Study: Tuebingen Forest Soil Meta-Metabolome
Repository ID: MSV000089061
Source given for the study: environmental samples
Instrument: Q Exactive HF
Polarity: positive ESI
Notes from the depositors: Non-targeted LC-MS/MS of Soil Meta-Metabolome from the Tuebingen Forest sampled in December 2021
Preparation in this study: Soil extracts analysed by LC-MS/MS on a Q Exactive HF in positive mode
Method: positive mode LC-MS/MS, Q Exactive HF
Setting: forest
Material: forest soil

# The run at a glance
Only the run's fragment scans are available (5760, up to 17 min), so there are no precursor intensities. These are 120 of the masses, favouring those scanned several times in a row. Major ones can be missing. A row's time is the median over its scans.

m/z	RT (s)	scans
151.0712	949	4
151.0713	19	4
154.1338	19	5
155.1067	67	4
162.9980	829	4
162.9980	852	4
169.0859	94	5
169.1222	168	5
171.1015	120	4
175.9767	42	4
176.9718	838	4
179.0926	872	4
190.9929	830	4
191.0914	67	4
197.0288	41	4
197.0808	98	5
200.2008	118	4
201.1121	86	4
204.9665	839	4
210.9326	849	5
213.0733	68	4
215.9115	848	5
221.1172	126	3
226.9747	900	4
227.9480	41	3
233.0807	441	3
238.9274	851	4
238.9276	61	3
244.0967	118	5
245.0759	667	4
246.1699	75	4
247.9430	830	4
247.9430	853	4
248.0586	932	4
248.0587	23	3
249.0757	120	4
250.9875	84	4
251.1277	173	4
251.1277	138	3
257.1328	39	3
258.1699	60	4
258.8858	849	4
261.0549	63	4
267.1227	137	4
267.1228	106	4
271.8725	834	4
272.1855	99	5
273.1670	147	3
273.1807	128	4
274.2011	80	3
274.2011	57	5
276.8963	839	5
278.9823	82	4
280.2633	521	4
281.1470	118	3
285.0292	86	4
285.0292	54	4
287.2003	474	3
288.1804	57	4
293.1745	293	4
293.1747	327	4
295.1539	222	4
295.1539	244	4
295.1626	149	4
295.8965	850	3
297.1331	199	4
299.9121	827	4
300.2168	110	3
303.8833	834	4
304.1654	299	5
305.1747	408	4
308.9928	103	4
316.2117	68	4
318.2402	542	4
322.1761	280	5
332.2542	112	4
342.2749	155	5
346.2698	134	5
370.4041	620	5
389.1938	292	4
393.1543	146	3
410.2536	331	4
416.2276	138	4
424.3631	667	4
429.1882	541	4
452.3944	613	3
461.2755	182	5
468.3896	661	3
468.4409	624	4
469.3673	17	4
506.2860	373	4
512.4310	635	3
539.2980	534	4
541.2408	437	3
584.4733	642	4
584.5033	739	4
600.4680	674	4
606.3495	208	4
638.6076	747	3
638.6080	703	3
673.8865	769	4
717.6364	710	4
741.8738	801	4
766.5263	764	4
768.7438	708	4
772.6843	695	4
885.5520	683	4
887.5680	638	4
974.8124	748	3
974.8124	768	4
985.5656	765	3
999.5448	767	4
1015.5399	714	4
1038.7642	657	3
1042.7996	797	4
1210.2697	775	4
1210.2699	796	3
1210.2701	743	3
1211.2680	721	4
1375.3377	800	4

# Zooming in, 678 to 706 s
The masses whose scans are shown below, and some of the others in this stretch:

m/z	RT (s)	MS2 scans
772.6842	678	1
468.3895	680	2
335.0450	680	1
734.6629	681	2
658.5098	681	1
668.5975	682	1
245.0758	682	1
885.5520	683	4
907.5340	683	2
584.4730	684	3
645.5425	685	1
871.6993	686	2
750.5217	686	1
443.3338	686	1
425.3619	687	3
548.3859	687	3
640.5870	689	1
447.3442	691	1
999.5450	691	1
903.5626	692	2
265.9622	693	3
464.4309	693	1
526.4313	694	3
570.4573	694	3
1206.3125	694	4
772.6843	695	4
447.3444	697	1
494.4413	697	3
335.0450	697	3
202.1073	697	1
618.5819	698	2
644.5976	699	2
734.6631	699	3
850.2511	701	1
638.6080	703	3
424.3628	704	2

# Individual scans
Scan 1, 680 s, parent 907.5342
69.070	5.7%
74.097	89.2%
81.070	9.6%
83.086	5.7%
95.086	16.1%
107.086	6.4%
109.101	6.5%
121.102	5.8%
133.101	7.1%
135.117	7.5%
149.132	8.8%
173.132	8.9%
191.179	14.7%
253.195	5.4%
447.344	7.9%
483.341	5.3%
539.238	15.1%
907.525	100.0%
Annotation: By mass alone: 135.117 C10H15+, 109.101 C8H13+, 107.086 C8H11+, 95.086 C7H11+, 83.086 C6H11+, 81.070 C6H9+, 74.097 C4H12N+, 69.070 C5H9+. No confident formula. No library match.

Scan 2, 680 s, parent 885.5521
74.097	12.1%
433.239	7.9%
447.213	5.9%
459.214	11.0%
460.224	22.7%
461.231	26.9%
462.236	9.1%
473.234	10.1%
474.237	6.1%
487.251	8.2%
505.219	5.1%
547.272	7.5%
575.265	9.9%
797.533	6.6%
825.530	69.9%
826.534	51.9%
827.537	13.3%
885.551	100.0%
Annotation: Best ion formula, uncertain: C55H73N4O6+.

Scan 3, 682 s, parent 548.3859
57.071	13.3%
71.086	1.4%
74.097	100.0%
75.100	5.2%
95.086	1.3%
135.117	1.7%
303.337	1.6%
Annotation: By mass alone: 74.097 C4H12N+, 57.071 C4H9+. Candidate ion formulas, none certain: C32H55NO4P+, score 0.33. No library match.

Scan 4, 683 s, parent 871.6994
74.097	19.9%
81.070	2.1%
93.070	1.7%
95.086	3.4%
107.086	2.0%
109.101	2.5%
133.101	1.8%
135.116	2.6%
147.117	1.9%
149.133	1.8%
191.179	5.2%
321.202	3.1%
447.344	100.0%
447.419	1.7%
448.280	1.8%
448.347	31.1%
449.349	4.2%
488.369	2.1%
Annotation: Likely DINCH, CC(C)CCCCCCOC(=O)C1CCCCC1C(=O)OCCCCCCC(C)C (C26H48O4, [2M+Na]+). Class: Fatty Acyls. Another ion of the same compound would help confirm this.
Peaks: 191.179 = C14H23+ | 447.344 = C26H48NaO4+

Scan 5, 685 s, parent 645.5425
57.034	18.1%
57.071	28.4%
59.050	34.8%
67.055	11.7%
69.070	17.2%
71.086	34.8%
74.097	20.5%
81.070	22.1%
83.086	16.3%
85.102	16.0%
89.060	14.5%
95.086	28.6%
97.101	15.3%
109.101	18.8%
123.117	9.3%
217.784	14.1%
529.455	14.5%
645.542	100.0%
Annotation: Best ion formula, uncertain: C39H74NaO5+.
Peaks: 57.034 = C3H5O+ | 57.071 = C4H9+ | 59.050 = C3H7O+ | 67.055 = C5H7+ | 69.070 = C5H9+ | 71.086 = C5H11+ | 81.070 = C6H9+ | 83.086 = C6H11+ | 85.102 = C6H13+ | 95.086 = C7H11+ | 97.101 = C7H13+ | 109.101 = C8H13+ | 123.117 = C9H15+ | 645.542 = C39H74NaO5+ (precursor)

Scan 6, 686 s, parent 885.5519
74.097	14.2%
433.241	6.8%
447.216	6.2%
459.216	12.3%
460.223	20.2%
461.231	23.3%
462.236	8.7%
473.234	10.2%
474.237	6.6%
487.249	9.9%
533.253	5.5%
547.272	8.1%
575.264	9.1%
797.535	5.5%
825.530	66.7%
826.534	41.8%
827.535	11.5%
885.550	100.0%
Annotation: Best ion formula, uncertain: C55H73N4O6+.

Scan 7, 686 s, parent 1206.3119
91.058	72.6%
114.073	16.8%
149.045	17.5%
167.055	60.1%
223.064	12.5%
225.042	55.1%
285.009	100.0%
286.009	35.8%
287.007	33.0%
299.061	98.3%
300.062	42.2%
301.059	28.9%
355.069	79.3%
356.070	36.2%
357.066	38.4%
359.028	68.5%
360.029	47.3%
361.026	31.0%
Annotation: Reads as siloxane background ion.

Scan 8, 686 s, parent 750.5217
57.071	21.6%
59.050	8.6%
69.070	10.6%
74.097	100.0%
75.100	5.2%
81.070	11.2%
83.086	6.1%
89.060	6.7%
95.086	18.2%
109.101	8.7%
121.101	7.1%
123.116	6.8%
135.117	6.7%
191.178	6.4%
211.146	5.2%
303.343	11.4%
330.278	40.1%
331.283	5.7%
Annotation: By mass alone: 109.101 C8H13+, 95.086 C7H11+, 89.060 C4H9O2+, 83.086 C6H11+, 81.070 C6H9+, 74.097 C4H12N+, 69.070 C5H9+, 59.050 C3H7O+. No confident formula. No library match.

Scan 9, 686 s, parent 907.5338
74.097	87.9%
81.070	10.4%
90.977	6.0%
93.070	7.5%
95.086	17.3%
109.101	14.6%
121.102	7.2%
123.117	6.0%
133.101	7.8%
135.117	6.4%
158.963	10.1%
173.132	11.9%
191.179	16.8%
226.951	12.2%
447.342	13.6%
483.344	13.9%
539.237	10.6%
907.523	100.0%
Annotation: [M+Na]+ of C55H72N4O6; a weak lead is Pheophytin-b, C=Cc1c(C)c2cc3nc(c4c5[nH]c(cc6nc(cc1[nH]2)C(C=O)=C6CC)c(C)c5C(=O)C4C(=O)OC)C(CCC(=O)OCC=C(C)CCCC(C)CCCC(C)CCCC(C)C)C3C or something close to it. Class: Tetrapyrroles and derivatives. Another ion of the same compound would help confirm this.
Peaks: 74.097 = C4H12N+ | 81.070 = C6H9+ | 93.070 = C7H9+ | 95.086 = C7H11+ | 109.101 = C8H13+ | 123.117 = C9H15+ | 135.117 = C10H15+ | 173.132 = C13H17+ | 191.179 = C14H23+ | 483.344 = C26H47N2O6+

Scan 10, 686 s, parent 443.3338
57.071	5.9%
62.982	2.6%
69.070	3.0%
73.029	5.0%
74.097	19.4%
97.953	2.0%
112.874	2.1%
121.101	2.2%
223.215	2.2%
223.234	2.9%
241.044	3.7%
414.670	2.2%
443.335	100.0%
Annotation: The ion is C23H48NaO6+. Another ion of the same compound would help confirm this.

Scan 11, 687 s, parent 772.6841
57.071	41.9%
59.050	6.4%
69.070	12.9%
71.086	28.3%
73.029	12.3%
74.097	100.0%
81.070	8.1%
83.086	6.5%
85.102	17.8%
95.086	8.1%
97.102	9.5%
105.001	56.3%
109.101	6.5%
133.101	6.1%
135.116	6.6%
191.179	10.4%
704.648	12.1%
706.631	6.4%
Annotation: By mass alone: 109.101 C8H13+, 97.102 C7H13+, 95.086 C7H11+, 85.102 C6H13+, 83.086 C6H11+, 81.070 C6H9+, 74.097 C4H12N+, 73.029 C3H5O2+, 71.086 C5H11+, 69.070 C5H9+, 59.050 C3H7O+, 57.071 C4H9+. No confident formula. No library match.

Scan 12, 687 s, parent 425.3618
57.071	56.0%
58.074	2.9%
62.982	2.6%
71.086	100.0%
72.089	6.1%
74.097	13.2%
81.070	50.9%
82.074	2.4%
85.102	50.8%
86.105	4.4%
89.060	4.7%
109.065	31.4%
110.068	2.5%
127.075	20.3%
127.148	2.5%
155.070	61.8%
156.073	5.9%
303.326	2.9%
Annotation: Comes out with scan 4, and together they fit one molecule, C26H48O4, as [2M+Na]+ there and [M+H]+ here. Neutral formula C26H48O4 ([M+H]+); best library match DINCH, SMILES CC(C)CCCCCCOC(=O)C1CCCCC1C(=O)OCCCCCCC(C)C.
Peaks: 57.071 = C4H9+ from *CC(C)C | 71.086 = C5H11+ from *CCC(C)C | 81.070 = C6H9+ | 85.102 = C6H13+ from *CCCC(C)C | 109.065 = C7H9O+ | 127.075 = C7H11O2+ | 155.070 = C8H11O3+

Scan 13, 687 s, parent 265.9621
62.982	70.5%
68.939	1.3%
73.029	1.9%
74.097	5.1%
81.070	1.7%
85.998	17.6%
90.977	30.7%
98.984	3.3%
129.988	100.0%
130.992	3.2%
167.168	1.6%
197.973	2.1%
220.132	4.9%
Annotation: Reads as inorganic or metal-containing ion.

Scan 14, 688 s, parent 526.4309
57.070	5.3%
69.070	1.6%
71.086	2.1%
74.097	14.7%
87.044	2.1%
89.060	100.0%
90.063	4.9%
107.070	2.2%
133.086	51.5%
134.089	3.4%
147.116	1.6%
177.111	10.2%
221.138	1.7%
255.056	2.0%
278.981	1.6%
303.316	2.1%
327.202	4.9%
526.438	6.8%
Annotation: Best ion formula, uncertain: C27H60NO8+. Class: Organooxygen compounds.
Chance of each structure for C27H56O8 [M+NH4]+: 0.24 CCCCCCCCCCCCCOCCOCCOCCOCCOCCOCCOCCO | 0.03 CC(C)CCCCCCCCCCOCCOCCOCCOCCOCCOCCOCCO | 0.03 CCCCCCCCCCCC(C)OCCOCCOCCOCCOCCOCCOCCO (in silico) | 0.70 something else
Peaks: 57.070 = C4H9+ | 327.202 = C14H31O8+ loss of C13H29N | 526.438 = C27H60NO8+ (precursor)

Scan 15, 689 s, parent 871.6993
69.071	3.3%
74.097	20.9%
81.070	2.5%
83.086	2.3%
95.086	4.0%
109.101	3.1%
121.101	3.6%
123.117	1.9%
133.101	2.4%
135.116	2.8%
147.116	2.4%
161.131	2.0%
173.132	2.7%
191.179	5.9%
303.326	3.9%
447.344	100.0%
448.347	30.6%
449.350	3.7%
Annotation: Likely DINCH, CC(C)CCCCCCOC(=O)C1CCCCC1C(=O)OCCCCCCC(C)C (C26H48O4, [2M+Na]+). Another ion of the same compound would help confirm this.
Peaks: 447.344 = C26H48NaO4+

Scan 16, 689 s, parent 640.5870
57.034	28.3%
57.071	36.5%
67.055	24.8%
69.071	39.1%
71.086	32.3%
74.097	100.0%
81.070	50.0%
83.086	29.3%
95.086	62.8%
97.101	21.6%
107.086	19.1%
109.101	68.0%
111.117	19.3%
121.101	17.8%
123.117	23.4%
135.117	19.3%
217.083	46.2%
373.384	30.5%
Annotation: Best ion formula, uncertain: C39H78NO5+. Class: Glycerolipids.
Peaks: 57.034 = C3H5O+ | 57.071 = C4H9+ | 67.055 = C5H7+ | 69.071 = C5H9+ | 71.086 = C5H11+ | 81.070 = C6H9+ | 83.086 = C6H11+ | 95.086 = C7H11+ | 97.101 = C7H13+ | 107.086 = C8H11+ | 109.101 = C8H13+ | 111.117 = C8H15+ | 123.117 = C9H15+ | 135.117 = C10H15+

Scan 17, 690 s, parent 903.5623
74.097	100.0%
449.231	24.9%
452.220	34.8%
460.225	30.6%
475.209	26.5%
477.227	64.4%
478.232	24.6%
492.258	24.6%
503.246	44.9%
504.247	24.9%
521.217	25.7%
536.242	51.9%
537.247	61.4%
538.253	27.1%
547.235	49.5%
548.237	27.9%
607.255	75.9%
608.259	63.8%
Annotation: Ion C55H75N4O7+, likely [M+H]+ of C55H74N4O7; structure open. Class: Tetrapyrroles and derivatives.
Peaks: 74.097 = C4H12N+ | 449.231 = C26H31N3O4+• | 503.246 = C32H31N4O2+ | 521.217 = C28H31N3O7+• | 536.242 = C29H34N3O7+ | 537.247 = C29H35N3O7+• | 538.253 = C38H34O3+• | 547.235 = C33H31N4O4+ | 607.255 = C35H35N4O6+

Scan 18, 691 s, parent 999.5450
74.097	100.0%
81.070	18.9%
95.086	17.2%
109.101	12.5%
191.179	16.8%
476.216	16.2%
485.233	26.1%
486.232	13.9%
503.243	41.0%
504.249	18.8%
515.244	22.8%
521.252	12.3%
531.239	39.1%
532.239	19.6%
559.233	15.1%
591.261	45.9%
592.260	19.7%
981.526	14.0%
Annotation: By mass alone: 109.101 C8H13+, 95.086 C7H11+, 81.070 C6H9+, 74.097 C4H12N+. No confident formula. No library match.

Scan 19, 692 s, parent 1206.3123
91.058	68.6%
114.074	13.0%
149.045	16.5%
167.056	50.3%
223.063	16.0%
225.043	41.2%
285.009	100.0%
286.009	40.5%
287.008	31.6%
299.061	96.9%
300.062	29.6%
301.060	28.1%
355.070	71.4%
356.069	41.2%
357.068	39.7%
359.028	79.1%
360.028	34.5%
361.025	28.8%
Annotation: Reads as siloxane background ion.

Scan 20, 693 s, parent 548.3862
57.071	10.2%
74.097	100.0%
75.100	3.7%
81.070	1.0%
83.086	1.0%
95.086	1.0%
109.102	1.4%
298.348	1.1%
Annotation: By mass alone: 74.097 C4H12N+. Candidate ion formulas, none certain: C32H55NO4P+, score 0.24. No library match.

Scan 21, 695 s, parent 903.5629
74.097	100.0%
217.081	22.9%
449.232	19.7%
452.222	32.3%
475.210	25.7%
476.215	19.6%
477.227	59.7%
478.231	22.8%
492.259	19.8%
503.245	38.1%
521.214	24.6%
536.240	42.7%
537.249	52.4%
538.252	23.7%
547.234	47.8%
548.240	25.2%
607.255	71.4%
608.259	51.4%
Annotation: Ion C55H75N4O7+, likely [M+H]+ of C55H74N4O7; structure open. Class: Tetrapyrroles and derivatives.
Peaks: 74.097 = C4H12N+ | 217.081 = C8H13N2O5+ | 475.210 = C27H29N3O5+• | 476.215 = C36H28O+• | 492.259 = C24H36N4O7+• | 536.240 = C29H34N3O7+ | 537.249 = C29H35N3O7+• | 547.234 = C33H31N4O4+ | 548.240 = C30H34N3O7+ | 607.255 = C35H35N4O6+

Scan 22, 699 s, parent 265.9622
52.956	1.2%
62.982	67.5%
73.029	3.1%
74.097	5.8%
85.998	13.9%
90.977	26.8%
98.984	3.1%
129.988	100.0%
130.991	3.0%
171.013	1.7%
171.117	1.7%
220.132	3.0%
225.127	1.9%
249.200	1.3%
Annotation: Reads as inorganic or metal-containing ion.

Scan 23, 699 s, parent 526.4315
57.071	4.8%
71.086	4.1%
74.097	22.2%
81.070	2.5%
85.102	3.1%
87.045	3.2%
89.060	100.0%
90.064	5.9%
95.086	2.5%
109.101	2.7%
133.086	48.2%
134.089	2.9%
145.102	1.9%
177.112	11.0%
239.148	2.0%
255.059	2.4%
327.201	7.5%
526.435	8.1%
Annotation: Best ion formula, uncertain: C27H60NO8+.
Peaks: 57.071 = C4H9+ | 71.086 = C5H11+ | 327.201 = C14H31O8+ loss of C13H29N | 526.435 = C27H60NO8+ (precursor)

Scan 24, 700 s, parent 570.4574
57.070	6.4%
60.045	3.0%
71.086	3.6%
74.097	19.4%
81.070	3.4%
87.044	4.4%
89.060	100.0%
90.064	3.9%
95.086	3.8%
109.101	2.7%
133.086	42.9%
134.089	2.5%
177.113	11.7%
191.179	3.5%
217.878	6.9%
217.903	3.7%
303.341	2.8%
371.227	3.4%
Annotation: Ion C29H64NO9+, likely [M+NH4]+ of C29H60O9; structure open.
Chance of each structure for C29H60O9 [M+NH4]+: 0.19 CCCCCCCCCCCCCOCCOCCOCCOCCOCCOCCOCCOCCO | 0.81 something else
Peaks: 57.070 = C4H9+ | 87.044 = C4H7O2+ | 89.060 = C4H9O2+ | 177.113 = C8H17O4+

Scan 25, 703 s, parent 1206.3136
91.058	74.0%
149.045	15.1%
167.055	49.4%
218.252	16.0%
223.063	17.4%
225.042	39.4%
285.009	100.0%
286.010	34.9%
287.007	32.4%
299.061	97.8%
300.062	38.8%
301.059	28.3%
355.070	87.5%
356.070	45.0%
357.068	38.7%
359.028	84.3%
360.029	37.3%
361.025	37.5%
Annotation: Reads as siloxane background ion.

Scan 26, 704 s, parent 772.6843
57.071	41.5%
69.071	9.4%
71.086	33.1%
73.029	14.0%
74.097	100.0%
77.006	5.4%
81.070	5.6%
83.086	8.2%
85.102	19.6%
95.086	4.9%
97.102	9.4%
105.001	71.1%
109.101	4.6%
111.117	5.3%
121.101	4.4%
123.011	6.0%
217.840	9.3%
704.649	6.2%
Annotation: By mass alone: 111.117 C8H15+, 97.102 C7H13+, 85.102 C6H13+, 83.086 C6H11+, 81.070 C6H9+, 74.097 C4H12N+, 73.029 C3H5O2+, 71.086 C5H11+. No confident formula. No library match.

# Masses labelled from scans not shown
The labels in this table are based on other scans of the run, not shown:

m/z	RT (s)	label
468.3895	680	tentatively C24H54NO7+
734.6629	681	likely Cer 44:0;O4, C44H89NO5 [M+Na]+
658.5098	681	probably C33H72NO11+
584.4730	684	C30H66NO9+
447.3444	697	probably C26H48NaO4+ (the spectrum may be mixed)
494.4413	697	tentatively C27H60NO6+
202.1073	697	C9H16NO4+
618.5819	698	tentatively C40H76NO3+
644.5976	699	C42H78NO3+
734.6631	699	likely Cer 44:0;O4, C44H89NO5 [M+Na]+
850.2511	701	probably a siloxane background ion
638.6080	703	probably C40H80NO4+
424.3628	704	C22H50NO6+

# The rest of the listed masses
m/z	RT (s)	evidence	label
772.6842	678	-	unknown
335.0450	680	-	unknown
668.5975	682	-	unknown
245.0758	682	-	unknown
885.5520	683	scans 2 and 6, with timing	probably [M+H]+ of the molecule that gives 907.5340 (tentatively Pheophytin-b or an isomer)
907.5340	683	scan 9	tentatively Pheophytin-b or an isomer, C55H72N4O6 [M+Na]+
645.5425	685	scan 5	tentatively C39H74NaO5+
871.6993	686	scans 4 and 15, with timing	probably [2M+Na]+ of the molecule that gives 425.3619 (putatively DINCH), usually a lab contaminant
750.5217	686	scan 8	unknown
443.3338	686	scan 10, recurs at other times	probably C23H48NaO6+ (perhaps background, or a peak's tail)
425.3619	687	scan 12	putatively DINCH, C26H48O4 [M+H]+, usually a lab contaminant
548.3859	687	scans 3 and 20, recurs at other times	unknown (perhaps background, or a peak's tail)
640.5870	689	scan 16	tentatively C39H78NO5+
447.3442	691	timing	probably [M+Na]+ of the molecule that gives 425.3619 (putatively DINCH), usually a lab contaminant
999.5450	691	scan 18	unknown
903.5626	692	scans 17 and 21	probably C55H74N4O7 [M+H]+
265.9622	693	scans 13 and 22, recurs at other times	probably an inorganic or metal-containing ion (perhaps background, or a peak's tail)
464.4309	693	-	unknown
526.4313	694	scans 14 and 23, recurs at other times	tentatively C27H60NO8+ (perhaps background, or a peak's tail)
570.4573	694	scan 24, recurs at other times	probably C29H60O9 [M+NH4]+ (perhaps background, or a peak's tail)
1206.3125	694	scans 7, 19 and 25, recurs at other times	probably a siloxane background ion (perhaps background, or a peak's tail)
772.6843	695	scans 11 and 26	unknown
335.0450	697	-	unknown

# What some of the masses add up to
- At 683 s, 2 masses probably come from one molecule, tentatively Pheophytin-b or an isomer (C55H72N4O6): 907.5340 [M+Na]+ and 885.5520 [M+H]+.
- At 687 s, 3 masses probably come from one molecule, putatively DINCH (C26H48O4), usually a lab contaminant: 425.3619 [M+H]+, 447.3442 [M+Na]+ and 871.6993 [2M+Na]+.